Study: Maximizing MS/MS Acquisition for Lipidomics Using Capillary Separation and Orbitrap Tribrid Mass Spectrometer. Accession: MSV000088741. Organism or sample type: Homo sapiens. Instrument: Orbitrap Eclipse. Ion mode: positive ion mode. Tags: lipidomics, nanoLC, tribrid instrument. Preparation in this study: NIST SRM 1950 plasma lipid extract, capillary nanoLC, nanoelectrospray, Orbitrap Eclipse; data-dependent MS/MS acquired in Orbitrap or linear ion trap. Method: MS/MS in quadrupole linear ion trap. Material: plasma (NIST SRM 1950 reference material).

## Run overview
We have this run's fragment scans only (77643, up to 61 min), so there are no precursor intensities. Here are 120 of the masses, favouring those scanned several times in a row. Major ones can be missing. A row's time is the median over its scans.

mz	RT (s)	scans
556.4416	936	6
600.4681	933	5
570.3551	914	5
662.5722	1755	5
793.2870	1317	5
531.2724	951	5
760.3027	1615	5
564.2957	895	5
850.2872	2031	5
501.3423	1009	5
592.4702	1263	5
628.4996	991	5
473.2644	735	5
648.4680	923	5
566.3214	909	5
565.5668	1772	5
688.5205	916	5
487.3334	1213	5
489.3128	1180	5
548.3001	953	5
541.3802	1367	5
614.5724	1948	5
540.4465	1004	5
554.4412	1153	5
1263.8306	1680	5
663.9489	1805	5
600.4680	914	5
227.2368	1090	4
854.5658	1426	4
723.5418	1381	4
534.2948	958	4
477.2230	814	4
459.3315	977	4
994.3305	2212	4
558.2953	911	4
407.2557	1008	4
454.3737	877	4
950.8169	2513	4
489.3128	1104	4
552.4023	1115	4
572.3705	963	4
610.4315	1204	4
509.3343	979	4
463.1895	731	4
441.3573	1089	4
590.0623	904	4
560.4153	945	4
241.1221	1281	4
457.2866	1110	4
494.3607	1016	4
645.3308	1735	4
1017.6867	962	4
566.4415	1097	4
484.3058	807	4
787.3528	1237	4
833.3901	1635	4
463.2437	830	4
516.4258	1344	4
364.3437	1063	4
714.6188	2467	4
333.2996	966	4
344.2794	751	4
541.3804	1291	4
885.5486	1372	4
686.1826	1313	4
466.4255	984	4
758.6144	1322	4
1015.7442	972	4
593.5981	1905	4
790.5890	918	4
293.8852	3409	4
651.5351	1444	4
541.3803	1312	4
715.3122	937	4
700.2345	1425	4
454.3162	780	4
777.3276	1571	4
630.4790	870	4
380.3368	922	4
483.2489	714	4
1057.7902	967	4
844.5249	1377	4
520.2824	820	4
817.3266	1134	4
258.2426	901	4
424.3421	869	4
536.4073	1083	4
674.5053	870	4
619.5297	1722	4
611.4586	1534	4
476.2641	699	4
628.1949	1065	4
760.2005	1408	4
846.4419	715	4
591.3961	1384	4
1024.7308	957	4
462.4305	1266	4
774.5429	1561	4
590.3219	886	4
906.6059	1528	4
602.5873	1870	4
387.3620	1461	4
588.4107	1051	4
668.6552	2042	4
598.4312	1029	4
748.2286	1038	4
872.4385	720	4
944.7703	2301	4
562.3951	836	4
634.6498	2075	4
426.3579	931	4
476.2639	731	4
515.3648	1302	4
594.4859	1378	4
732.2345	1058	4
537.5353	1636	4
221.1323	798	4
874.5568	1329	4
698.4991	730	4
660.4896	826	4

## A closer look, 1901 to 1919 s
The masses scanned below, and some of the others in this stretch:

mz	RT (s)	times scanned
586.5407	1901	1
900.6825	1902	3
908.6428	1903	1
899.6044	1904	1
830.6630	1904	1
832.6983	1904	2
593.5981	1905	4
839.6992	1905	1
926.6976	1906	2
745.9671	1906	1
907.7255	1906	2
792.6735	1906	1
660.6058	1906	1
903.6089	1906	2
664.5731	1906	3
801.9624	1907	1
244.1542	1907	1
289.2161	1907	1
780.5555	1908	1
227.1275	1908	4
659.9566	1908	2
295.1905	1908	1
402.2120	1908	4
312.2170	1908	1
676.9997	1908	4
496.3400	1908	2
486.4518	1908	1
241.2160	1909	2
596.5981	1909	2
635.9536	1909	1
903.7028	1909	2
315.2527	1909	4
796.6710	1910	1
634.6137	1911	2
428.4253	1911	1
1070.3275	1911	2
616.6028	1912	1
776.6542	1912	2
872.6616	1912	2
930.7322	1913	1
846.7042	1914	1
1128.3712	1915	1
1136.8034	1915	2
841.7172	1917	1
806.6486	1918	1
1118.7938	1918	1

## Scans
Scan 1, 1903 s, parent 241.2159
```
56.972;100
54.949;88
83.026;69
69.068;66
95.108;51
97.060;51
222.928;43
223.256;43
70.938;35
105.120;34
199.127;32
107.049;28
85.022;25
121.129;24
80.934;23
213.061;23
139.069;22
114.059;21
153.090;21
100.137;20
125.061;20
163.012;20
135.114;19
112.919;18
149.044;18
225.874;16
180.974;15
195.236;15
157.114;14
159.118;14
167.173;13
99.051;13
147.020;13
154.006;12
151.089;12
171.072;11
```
No annotation.

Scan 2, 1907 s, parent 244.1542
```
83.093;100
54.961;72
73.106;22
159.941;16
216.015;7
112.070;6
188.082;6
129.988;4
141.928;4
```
Best ion formula, uncertain: C12H22NO4+. Some main peaks are unassigned, so the spectrum may be mixed.

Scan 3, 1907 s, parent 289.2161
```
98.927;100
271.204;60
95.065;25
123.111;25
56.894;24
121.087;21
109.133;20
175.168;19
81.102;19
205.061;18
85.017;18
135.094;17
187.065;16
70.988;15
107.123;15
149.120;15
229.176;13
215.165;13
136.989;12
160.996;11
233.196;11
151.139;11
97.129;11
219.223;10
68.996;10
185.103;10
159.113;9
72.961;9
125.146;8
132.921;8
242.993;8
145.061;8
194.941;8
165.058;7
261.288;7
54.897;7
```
Best ion formula, uncertain: C19H29O2+. Some main peaks are unassigned, so the spectrum may be mixed.

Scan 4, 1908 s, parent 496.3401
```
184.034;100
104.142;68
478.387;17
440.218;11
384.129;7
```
Best ion formula, uncertain: C24H51NO7P+. This scan alone may not settle the call. Some main peaks are unassigned, so the spectrum may be mixed.

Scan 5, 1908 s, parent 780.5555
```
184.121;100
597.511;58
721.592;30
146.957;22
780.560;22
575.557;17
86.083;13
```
Best ion formula, uncertain: C44H79NO8P+. This scan alone may not settle the call. Some main peaks are unassigned, so the spectrum may be mixed.

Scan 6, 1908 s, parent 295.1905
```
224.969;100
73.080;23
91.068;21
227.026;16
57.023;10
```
Likely siloxane background ion. This scan alone may not settle the call. Estimated probability 0.93.

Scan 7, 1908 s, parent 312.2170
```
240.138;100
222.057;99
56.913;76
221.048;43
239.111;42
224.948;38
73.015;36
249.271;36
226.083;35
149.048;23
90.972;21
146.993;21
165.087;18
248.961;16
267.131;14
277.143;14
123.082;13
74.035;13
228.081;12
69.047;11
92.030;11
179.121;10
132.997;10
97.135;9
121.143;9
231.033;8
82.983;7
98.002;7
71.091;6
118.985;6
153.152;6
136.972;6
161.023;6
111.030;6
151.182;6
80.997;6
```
Best ion formula, uncertain: C17H30NO4+. Some main peaks are unassigned, so the spectrum may be mixed.

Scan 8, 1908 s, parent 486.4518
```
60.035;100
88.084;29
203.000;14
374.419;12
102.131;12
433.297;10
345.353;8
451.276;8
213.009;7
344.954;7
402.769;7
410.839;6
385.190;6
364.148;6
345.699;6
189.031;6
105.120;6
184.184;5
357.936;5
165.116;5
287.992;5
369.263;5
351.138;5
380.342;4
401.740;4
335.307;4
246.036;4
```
Best ion formula, uncertain: C29H60NO4+. Some main peaks are unassigned, so the spectrum may be mixed.

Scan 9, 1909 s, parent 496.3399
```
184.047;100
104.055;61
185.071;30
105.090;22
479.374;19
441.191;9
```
Best ion formula, uncertain: C24H51NO7P+. Some main peaks are unassigned, so the spectrum may be mixed.

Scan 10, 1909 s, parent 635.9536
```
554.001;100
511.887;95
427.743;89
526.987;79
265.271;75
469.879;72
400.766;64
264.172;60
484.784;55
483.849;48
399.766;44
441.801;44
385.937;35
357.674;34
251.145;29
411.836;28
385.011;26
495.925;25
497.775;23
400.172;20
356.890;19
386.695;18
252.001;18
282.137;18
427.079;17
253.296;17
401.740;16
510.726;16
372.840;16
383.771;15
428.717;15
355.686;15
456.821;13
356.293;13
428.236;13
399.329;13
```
Likely inorganic or metal-containing ion. Estimated probability 0.65.

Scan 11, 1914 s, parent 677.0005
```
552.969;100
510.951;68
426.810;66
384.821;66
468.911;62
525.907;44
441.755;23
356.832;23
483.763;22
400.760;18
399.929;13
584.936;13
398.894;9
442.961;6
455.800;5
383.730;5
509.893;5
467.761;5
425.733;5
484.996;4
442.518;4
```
Likely inorganic or metal-containing ion. Estimated probability 0.65.

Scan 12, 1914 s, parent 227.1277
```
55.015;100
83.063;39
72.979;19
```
Composition C12H19O4+; not identified further. This scan alone may not settle the call. Some main peaks are unassigned, so the spectrum may be mixed.

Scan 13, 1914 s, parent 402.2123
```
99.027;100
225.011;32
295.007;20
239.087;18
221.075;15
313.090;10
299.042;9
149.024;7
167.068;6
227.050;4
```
Likely siloxane background ion. This scan alone may not settle the call. Estimated probability 0.93.

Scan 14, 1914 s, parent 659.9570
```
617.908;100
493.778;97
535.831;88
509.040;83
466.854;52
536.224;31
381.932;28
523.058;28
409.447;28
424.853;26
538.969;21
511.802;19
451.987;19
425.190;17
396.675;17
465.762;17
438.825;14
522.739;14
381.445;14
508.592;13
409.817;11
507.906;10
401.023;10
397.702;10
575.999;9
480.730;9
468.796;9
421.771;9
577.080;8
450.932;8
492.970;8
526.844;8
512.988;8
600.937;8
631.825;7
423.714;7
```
Likely inorganic or metal-containing ion. Estimated probability 0.65.

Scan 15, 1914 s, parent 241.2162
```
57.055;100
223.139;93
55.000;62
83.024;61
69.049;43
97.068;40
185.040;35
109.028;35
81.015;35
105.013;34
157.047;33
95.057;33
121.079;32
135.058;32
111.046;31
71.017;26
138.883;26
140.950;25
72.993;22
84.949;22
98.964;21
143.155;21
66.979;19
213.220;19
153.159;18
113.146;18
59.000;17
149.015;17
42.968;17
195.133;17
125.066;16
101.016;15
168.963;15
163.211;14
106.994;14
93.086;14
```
Best ion formula, uncertain: C15H29O2+. Some main peaks are unassigned, so the spectrum may be mixed.

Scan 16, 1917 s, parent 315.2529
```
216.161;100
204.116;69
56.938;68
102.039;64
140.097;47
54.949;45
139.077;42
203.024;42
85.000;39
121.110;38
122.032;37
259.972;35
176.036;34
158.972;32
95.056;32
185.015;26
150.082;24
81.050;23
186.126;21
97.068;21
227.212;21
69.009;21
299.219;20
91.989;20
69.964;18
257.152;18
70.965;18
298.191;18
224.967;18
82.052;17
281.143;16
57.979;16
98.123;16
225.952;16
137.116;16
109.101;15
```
Composition C18H35O4+; not identified further. This scan alone may not settle the call. Some main peaks are unassigned, so the spectrum may be mixed.

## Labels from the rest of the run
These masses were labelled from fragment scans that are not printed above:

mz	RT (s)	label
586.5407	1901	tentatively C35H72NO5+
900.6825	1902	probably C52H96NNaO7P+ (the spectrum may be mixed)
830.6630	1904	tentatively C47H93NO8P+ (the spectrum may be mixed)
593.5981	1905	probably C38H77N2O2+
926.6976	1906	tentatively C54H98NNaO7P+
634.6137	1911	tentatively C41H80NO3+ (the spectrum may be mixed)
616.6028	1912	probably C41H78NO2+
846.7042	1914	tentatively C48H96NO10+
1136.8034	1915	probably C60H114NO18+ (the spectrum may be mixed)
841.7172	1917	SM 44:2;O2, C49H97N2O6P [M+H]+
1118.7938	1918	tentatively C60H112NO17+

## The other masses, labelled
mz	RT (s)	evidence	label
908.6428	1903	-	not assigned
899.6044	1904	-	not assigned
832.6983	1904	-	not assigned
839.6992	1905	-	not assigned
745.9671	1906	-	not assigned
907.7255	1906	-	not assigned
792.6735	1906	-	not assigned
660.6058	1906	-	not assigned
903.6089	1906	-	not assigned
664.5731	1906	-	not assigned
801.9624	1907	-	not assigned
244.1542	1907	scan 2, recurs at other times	tentatively C12H22NO4+ (the spectrum may be mixed) (perhaps background, or a peak's tail)
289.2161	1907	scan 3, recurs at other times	tentatively C19H29O2+ (the spectrum may be mixed) (perhaps background, or a peak's tail)
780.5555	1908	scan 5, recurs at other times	tentatively C44H79NO8P+ (the spectrum may be mixed) (perhaps background, or a peak's tail)
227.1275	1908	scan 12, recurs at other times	probably C12H19O4+ (the spectrum may be mixed) (perhaps background, or a peak's tail)
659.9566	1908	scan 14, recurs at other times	probably an inorganic or metal-containing ion (perhaps background, or a peak's tail)
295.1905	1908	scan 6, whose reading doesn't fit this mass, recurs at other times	not assigned (perhaps background, or a peak's tail)
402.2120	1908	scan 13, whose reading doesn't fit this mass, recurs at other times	not assigned (perhaps background, or a peak's tail)
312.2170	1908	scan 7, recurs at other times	tentatively C17H30NO4+ (the spectrum may be mixed) (perhaps background, or a peak's tail)
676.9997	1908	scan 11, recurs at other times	probably an inorganic or metal-containing ion (perhaps background, or a peak's tail)
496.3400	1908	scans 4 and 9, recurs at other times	tentatively C24H51NO7P+ (the spectrum may be mixed) (perhaps background, or a peak's tail)
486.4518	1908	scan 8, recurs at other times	tentatively C29H60NO4+ (the spectrum may be mixed) (perhaps background, or a peak's tail)
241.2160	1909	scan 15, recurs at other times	tentatively C15H29O2+ (the spectrum may be mixed) (perhaps background, or a peak's tail)
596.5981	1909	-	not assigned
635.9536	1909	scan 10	probably an inorganic or metal-containing ion
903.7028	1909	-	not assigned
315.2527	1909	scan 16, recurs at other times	probably C18H35O4+ (the spectrum may be mixed) (perhaps background, or a peak's tail)
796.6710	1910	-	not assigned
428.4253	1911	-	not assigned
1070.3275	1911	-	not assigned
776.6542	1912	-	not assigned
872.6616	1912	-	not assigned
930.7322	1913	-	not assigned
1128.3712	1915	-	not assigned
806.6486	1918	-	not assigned